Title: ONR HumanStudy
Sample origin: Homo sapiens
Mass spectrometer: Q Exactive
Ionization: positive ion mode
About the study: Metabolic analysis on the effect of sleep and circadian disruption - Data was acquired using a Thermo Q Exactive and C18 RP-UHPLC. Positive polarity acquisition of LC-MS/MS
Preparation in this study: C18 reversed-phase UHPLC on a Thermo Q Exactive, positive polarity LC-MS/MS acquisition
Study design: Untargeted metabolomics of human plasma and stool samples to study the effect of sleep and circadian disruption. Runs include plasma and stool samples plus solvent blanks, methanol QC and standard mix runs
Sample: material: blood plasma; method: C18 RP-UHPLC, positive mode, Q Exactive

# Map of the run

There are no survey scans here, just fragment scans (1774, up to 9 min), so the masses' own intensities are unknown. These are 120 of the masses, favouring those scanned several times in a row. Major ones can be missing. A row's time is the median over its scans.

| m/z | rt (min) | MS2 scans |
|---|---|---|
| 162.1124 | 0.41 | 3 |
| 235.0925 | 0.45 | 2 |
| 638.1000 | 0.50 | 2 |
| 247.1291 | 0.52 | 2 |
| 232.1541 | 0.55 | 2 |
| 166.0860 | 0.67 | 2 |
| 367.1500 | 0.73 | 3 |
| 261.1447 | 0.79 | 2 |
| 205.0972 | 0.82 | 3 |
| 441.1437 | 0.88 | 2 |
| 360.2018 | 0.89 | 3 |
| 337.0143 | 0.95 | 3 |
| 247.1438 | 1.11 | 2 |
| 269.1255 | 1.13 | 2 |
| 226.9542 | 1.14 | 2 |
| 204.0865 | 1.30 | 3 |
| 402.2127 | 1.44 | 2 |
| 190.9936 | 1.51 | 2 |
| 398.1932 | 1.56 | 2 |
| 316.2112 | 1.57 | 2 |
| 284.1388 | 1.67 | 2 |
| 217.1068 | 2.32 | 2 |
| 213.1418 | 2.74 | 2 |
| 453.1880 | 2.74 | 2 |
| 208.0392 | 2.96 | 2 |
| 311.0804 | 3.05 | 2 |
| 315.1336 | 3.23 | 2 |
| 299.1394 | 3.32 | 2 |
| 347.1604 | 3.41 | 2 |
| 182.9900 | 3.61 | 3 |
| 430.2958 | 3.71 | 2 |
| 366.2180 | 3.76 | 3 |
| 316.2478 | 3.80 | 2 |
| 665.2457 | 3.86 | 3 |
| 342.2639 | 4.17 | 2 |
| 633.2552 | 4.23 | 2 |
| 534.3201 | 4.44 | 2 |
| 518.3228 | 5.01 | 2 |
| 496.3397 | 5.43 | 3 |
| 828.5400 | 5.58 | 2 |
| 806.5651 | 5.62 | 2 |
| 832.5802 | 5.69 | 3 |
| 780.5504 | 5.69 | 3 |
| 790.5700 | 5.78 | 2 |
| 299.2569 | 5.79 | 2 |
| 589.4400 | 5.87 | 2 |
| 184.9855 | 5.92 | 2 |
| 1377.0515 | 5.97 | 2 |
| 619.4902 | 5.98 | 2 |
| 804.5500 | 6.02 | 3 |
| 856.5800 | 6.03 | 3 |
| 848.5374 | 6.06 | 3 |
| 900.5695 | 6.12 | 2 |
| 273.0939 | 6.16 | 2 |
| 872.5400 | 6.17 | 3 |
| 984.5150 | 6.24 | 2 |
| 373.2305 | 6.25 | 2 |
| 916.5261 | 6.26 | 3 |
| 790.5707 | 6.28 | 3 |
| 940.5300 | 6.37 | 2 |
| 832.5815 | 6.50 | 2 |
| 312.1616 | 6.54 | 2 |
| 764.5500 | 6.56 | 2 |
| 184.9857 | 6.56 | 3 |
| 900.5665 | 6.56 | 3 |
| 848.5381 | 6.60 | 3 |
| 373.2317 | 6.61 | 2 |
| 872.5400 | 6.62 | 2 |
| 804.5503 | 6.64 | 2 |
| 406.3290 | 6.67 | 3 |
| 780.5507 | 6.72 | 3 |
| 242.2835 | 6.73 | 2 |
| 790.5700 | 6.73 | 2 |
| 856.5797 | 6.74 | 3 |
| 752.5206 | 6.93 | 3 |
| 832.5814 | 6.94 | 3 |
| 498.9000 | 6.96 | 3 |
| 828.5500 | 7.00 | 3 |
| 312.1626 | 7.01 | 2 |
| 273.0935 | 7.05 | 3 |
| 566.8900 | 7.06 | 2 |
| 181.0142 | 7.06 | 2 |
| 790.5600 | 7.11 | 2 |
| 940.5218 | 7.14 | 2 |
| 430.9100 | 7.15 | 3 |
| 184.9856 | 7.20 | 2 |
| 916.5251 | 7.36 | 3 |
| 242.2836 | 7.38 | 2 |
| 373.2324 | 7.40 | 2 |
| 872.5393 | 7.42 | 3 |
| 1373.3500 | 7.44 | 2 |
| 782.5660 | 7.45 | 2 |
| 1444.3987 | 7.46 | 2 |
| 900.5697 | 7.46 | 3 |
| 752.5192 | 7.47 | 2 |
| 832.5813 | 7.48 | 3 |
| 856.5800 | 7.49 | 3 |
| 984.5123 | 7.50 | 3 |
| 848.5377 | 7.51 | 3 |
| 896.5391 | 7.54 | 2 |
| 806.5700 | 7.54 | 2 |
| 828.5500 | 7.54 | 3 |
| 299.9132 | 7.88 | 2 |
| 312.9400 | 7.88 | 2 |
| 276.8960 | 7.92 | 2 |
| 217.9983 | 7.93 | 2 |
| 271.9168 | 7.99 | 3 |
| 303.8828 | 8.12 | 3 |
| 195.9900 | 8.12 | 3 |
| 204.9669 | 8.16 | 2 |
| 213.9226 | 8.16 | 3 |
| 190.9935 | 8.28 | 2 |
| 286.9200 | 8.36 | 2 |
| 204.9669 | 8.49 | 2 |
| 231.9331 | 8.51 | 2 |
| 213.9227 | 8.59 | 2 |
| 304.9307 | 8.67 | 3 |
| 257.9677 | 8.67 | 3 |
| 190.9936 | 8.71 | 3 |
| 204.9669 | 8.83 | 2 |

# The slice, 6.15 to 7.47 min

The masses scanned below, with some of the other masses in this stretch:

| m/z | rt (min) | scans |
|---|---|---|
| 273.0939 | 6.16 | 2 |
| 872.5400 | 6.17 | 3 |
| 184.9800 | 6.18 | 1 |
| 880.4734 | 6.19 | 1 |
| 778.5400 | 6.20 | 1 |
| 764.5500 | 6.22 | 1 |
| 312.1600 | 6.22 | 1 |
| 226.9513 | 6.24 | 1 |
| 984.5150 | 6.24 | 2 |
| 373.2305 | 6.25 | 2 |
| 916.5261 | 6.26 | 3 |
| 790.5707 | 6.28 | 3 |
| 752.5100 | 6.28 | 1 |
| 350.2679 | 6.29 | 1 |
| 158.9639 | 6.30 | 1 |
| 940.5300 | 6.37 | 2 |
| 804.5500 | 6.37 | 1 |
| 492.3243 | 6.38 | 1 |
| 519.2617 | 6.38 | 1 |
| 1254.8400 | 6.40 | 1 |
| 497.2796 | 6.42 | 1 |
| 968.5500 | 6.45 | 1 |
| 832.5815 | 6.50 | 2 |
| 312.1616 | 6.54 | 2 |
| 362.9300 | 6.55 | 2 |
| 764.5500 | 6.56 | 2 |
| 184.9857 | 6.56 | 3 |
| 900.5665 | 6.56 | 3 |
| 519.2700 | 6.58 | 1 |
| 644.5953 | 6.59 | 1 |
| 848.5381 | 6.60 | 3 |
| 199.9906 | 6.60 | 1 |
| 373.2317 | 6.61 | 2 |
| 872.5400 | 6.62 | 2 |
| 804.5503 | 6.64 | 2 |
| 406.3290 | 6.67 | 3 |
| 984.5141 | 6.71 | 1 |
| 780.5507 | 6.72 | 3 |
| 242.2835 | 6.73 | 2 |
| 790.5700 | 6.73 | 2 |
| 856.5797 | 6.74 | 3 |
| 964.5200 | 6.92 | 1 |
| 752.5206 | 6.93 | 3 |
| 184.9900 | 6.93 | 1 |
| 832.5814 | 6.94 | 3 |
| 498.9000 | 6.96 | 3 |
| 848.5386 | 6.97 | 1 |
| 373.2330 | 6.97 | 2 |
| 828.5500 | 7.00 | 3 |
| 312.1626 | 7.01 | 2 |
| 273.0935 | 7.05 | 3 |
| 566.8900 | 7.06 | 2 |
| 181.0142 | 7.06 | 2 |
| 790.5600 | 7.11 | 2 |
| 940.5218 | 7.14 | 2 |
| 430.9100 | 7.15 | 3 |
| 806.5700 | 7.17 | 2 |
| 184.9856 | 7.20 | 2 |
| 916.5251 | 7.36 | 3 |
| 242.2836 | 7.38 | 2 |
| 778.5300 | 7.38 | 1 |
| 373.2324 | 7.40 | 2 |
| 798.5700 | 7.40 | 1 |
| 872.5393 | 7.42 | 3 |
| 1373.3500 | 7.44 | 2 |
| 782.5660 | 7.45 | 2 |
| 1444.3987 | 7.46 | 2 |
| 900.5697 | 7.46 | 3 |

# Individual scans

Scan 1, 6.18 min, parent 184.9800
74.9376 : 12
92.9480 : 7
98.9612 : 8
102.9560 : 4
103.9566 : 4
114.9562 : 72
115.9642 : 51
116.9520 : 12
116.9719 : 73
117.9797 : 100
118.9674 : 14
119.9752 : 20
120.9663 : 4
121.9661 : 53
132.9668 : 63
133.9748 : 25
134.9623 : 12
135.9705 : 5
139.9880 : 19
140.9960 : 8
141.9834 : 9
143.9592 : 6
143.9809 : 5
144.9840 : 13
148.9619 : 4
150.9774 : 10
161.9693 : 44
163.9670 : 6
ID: Likely inorganic or metal-containing ion.

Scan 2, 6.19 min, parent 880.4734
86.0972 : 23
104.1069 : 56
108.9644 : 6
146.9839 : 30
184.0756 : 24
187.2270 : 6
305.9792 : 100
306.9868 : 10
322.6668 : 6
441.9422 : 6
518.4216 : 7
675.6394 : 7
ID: Fragments with one fitting formula: 104.1069 C5H14NO+, 86.0972 C5H12N+. Formula: undetermined. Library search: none.

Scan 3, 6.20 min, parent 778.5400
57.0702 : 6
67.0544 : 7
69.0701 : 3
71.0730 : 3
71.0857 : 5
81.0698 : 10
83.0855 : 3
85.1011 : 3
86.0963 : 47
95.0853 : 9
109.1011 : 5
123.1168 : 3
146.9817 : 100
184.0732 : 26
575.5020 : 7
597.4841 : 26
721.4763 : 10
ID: Tentatively the lipid PC 34:3 (C42H78NO8P, [M+Na]+). This scan alone may not settle the call.
Assigned peaks:
  721.4763: C39H71NaO8P+ loss of C3H7N
  146.9817: C2H5NaO4P+
  109.1011: C8H13+
  95.0853: C7H11+
  86.0963: C5H12N+
  81.0698: C6H9+
  71.0857: C5H11+
  67.0544: C5H7+
  57.0702: C4H9+

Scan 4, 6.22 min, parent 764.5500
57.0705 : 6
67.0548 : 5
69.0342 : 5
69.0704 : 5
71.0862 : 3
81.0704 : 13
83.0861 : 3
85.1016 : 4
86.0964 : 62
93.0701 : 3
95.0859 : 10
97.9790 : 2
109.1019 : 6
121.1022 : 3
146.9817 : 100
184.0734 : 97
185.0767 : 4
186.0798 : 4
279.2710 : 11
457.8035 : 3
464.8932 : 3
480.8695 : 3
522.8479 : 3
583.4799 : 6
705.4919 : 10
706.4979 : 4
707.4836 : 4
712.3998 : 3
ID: Tentative composition C42H80NNaO7P+. Likely class: Glycerophospholipids.
Assigned peaks:
  146.9817: C2H5NaO4P+
  109.1019: C8H13+
  95.0859: C7H11+
  86.0964: C5H12N+
  85.1016: C6H13+
  81.0704: C6H9+
  69.0704: C5H9+
  69.0342: C4H5O+
  67.0548: C5H7+
  57.0705: C4H9+

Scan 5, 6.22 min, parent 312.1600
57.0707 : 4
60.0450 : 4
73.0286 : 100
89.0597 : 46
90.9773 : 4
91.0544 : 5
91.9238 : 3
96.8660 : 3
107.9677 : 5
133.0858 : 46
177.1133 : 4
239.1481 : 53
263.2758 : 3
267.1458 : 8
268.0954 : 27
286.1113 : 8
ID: Fragments with one fitting formula: 89.0597 C4H9O2+, 73.0286 C3H5O2+. Formula: undetermined. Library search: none.

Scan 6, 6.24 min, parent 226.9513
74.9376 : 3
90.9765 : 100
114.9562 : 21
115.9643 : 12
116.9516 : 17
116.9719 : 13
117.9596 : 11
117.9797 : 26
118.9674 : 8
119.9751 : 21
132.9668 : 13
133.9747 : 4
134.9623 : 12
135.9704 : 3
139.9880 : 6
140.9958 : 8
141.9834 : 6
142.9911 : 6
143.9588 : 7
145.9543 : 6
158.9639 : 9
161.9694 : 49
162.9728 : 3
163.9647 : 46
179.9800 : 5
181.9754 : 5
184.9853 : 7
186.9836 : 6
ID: Likely salt cluster ion.

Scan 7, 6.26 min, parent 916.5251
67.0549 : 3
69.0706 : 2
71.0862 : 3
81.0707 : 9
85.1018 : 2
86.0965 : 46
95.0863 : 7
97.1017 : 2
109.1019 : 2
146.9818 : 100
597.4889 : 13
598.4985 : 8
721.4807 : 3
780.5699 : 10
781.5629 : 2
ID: Fragments with one fitting formula: 95.0863 C7H11+, 86.0965 C5H12N+, 81.0707 C6H9+. Formula: undetermined. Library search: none.

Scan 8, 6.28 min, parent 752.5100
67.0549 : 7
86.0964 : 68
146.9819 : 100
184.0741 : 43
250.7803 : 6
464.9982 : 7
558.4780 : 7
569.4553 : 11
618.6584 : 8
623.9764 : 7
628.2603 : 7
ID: Fragments with one fitting formula: 86.0964 C5H12N+, 67.0549 C5H7+. Formula: undetermined. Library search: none.

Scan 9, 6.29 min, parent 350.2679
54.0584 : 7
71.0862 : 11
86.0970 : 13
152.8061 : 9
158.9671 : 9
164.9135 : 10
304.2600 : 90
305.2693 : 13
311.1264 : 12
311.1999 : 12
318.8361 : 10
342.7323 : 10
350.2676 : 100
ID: Tentative composition C19H37NNaO3+. This scan alone may not settle the call.
Assigned peaks:
  350.2676: precursor
  304.2600: C18H35NNaO+ loss of CH2O2
  86.0970: C5H12N+
  71.0862: C5H11+

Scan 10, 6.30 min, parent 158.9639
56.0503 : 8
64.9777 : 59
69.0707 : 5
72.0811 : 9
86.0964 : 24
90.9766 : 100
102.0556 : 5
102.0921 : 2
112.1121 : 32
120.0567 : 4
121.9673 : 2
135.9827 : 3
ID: Formula: undetermined. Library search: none.

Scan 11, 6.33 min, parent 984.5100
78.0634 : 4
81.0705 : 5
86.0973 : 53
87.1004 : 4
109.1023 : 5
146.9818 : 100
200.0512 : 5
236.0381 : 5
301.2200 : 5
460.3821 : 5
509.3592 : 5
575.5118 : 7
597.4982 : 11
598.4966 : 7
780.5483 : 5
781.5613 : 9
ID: Fragments with one fitting formula: 86.0973 C5H12N+, 81.0705 C6H9+. Formula: undetermined. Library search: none.

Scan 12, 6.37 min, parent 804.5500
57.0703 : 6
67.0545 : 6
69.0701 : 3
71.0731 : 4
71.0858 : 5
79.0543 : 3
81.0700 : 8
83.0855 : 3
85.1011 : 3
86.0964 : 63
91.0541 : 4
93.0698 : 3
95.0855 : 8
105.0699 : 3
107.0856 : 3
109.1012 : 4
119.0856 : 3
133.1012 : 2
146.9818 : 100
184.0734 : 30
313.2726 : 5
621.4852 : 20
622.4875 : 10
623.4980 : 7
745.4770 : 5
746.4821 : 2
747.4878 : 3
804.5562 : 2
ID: C44H80NNaO8P+; most likely C44H80NO8P as [M+Na]+. No structure assigned. Likely class: Glycerophospholipids.
Assigned peaks:
  804.5562: precursor
  745.4770: C41H71NaO8P+ loss of C3H9N
  313.2726: C19H37O3+
  146.9818: C2H5NaO4P+
  109.1012: C8H13+
  95.0855: C7H11+
  91.0541: C7H7+
  86.0964: C5H12N+
  81.0700: C6H9+
  71.0858: C5H11+
  67.0545: C5H7+
  57.0703: C4H9+

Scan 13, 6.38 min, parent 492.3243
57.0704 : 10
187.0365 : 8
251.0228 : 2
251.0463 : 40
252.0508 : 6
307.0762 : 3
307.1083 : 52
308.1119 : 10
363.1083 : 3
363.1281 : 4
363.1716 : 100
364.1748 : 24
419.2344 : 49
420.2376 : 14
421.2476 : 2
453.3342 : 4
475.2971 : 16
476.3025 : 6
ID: [M+NH4]+ of C28H43O4P; best candidate, uncertain: bis(2,4-ditert-butylphenyl) hydrogen phosphate, CC(C)(C)c1ccc(OP(=O)(O)Oc2ccc(C(C)(C)C)cc2C(C)(C)C)c(C(C)(C)C)c1. Likely class: Organic phosphoric acids and derivatives.
Chance of each structure for C28H43O4P [M+NH4]+:
  bis(2,4-ditert-butylphenyl) hydrogen phosphate, CC(C)(C)c1ccc(OP(=O)(O)Oc2ccc(C(C)(C)C)cc2C(C)(C)C)c(C(C)(C)C)c1 0.64
  bis(2,6-ditert-butylphenyl) hydrogen phosphate, CC(C)(C)c1cccc(C(C)(C)C)c1OP(=O)(O)Oc1c(C(C)(C)C)cccc1C(C)(C)C 0.04
  bis(3,5-ditert-butylphenyl) hydrogen phosphate, CC(C)(C)c1cc(OP(=O)(O)Oc2cc(C(C)(C)C)cc(C(C)(C)C)c2)cc(C(C)(C)C)c1 0.03
  not listed 0.29
Assigned peaks:
  475.2971: C28H44O4P+ loss of NH3
  419.2344: C24H36O4P+ loss of C4H11N
  363.1716: C20H28O4P+
  307.1083: C16H20O4P+
  251.0463: C12H12O4P+
  57.0704: C4H9+

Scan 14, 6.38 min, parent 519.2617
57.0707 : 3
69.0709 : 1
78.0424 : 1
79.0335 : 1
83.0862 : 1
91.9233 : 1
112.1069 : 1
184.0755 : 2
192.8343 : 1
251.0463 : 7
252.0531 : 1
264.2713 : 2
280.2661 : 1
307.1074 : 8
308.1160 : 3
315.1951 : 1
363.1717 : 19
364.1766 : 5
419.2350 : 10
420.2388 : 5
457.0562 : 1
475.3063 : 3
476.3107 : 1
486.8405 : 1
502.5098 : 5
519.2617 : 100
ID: Appears at about the same time as scan 13, and the two masses fit one molecule, C28H43O4P, as [M+NH4]+ there and [M+2Na-H]+ here. Going by this scan only: Fragments with one fitting formula: 83.0862 C6H11+, 57.0707 C4H9+. Formula: undetermined. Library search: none.

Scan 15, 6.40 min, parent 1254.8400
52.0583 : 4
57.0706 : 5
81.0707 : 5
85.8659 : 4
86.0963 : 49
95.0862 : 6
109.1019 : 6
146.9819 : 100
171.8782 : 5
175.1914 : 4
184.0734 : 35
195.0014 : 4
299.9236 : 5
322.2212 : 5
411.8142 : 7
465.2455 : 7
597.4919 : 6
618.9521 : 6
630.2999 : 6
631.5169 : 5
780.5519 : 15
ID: Fragments with one fitting formula: 109.1019 C8H13+, 95.0862 C7H11+, 86.0963 C5H12N+, 81.0707 C6H9+. Formula: undetermined. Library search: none.

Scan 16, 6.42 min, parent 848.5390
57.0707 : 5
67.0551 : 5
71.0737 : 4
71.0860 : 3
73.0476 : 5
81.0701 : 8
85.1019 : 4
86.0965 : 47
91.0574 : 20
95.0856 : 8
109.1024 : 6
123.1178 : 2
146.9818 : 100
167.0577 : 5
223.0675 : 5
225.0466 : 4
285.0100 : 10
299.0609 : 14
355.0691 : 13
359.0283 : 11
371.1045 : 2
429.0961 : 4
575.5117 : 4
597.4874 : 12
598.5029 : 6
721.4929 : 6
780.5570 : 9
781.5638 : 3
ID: Tentative composition C45H80NNaO10P+. This ion alone may not settle the call.
Assigned peaks:
  146.9818: C2H5NaO4P+
  95.0856: C7H11+
  86.0965: C5H12N+
  85.1019: C6H13+
  81.0701: C6H9+
  67.0551: C5H7+
  57.0707: C4H9+

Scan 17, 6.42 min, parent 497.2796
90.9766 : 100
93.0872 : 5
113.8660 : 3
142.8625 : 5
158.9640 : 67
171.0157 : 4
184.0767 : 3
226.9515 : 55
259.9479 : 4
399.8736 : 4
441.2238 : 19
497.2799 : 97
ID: Comes out with scan 13, and the two masses fit one molecule, C28H43O4P, as [M+NH4]+ there and [M+Na]+ here. That would make the ion C28H43NaO4P+.

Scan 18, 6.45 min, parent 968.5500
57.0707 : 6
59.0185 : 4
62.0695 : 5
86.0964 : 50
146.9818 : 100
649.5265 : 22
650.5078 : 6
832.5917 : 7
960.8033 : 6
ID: Fragments with one fitting formula: 86.0964 C5H12N+, 57.0707 C4H9+. Formula: undetermined. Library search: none.

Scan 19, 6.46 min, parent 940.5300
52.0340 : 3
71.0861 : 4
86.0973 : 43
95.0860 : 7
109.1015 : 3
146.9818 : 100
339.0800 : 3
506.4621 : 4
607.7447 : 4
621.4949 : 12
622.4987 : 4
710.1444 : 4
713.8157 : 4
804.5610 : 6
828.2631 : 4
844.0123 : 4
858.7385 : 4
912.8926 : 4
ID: Fragments with one fitting formula: 95.0860 C7H11+, 86.0973 C5H12N+. Formula: undetermined. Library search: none.

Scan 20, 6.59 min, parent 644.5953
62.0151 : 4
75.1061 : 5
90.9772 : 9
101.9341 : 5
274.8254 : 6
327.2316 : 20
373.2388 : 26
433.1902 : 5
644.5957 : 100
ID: Composition C40H79NNaO3+; not identified further. This ion alone may not settle the call.

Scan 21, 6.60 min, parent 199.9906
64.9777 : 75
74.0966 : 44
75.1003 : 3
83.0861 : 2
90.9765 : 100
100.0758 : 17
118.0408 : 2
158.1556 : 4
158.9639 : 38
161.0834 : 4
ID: Likely inorganic or metal-containing ion.

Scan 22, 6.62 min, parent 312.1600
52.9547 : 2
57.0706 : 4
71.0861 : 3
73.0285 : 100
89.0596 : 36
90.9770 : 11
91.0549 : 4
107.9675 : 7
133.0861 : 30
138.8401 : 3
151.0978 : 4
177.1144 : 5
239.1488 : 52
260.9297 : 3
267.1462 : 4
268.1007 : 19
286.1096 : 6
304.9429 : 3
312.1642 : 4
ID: Fragments with one fitting formula: 133.0861 C6H13O3+, 89.0596 C4H9O2+, 73.0285 C3H5O2+. Formula: undetermined. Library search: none.

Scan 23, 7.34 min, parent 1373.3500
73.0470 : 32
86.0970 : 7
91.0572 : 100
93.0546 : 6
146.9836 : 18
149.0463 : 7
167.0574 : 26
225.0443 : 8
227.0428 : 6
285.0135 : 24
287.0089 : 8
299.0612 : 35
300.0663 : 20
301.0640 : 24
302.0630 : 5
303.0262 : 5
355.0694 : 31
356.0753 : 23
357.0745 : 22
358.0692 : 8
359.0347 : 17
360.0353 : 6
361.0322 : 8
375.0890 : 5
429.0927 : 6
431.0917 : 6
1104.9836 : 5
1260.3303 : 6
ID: Fragments with one fitting formula: 93.0546 C3H9O3+, 86.0970 C5H12N+. Formula: undetermined. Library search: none.

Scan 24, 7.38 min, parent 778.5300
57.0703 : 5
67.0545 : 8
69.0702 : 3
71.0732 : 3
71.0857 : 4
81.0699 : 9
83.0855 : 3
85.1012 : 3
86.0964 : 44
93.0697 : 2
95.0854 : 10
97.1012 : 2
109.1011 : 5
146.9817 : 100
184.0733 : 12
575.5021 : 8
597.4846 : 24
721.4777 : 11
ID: C42H78NNaO8P+; most likely C42H78NO8P as [M+Na]+. No structure assigned. This scan alone may not settle the call.
Assigned peaks:
  721.4777: C39H71NaO8P+ loss of C3H7N
  146.9817: C2H5NaO4P+
  109.1011: C8H13+
  95.0854: C7H11+
  86.0964: C5H12N+
  81.0699: C6H9+
  71.0857: C5H11+
  67.0545: C5H7+
  57.0703: C4H9+

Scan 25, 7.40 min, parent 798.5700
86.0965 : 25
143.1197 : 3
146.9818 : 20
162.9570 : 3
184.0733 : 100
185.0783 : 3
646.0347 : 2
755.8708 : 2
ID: Tentative composition C44H81NO9P+. This ion alone may not settle the call.
Assigned peaks:
  184.0733: C5H15NO4P+
  86.0965: C5H12N+

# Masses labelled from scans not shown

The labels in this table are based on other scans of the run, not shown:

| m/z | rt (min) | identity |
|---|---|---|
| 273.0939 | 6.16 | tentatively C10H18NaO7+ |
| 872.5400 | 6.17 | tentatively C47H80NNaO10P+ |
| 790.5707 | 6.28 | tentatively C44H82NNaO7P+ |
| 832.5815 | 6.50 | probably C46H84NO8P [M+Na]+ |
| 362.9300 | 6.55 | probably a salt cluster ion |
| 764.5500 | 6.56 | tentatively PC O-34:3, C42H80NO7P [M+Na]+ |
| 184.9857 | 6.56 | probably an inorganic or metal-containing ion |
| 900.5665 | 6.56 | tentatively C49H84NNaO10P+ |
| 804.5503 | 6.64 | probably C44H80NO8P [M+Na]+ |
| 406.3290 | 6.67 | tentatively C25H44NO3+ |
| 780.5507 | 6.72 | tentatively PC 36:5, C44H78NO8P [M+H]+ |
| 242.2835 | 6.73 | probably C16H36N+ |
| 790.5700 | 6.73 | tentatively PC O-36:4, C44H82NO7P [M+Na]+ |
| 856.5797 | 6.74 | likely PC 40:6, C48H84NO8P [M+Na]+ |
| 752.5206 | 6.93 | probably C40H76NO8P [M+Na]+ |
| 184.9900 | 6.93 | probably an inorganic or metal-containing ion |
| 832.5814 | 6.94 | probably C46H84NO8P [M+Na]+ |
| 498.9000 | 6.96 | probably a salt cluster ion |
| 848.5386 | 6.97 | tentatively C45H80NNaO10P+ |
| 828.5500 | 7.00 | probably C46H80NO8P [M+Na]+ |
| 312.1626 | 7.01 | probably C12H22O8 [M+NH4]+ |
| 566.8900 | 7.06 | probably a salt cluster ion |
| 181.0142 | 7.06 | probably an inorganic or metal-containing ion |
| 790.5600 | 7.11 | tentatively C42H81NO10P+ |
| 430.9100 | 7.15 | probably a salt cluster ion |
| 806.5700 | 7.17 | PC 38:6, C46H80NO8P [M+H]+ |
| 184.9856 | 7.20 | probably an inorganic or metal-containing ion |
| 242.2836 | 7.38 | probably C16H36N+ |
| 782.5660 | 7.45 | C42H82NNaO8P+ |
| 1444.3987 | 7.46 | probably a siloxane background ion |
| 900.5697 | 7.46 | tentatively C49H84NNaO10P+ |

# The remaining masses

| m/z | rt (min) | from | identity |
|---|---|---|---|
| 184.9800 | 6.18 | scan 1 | probably an inorganic or metal-containing ion |
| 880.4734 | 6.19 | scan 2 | unknown |
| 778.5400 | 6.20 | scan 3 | tentatively PC 34:3, C42H78NO8P [M+Na]+ |
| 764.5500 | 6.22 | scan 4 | tentatively C42H80NNaO7P+ |
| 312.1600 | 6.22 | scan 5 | unknown |
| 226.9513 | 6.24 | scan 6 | probably a salt cluster ion |
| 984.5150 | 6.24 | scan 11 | unknown |
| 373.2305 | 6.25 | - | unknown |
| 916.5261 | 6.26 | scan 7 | unknown |
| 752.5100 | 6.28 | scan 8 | unknown |
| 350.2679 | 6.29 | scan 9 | tentatively C19H37NNaO3+ |
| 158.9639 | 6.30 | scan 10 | unknown |
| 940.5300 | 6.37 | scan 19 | unknown |
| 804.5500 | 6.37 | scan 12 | probably C44H80NO8P [M+Na]+ |
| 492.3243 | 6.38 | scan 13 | tentatively bis(2,4-ditert-butylphenyl) hydrogen phosphate, C28H43O4P [M+NH4]+, usually a lab contaminant |
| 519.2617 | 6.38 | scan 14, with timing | probably [M+2Na-H]+ of the molecule that gives 492.3243 (C28H43O4P), usually a lab contaminant |
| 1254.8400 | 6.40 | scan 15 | unknown |
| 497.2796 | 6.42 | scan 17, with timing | probably [M+Na]+ of the molecule that gives 492.3243 (C28H43O4P), usually a lab contaminant |
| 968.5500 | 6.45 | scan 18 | unknown |
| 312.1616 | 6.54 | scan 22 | unknown |
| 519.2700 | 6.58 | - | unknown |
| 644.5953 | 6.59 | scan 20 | probably C40H79NNaO3+ |
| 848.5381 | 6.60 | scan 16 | tentatively C45H80NNaO10P+ |
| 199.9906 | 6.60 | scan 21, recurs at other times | probably an inorganic or metal-containing ion (perhaps background, or a peak's tail) |
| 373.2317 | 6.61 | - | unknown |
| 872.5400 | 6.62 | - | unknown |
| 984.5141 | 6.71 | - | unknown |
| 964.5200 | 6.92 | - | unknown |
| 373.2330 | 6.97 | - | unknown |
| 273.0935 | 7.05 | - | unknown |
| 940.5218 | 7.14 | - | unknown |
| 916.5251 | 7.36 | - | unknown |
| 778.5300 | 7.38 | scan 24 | probably C42H78NO8P [M+Na]+ |
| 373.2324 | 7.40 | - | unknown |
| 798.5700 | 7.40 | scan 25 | tentatively C44H81NO9P+ |
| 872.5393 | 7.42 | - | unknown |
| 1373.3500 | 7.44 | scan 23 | unknown |

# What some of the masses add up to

- At 6.38 min, 3 masses probably come from one molecule, tentatively bis(2,4-ditert-butylphenyl) hydrogen phosphate (C28H43O4P), usually a lab contaminant: 492.3243 [M+NH4]+, 497.2796 [M+Na]+ and 519.2617 [M+2Na-H]+.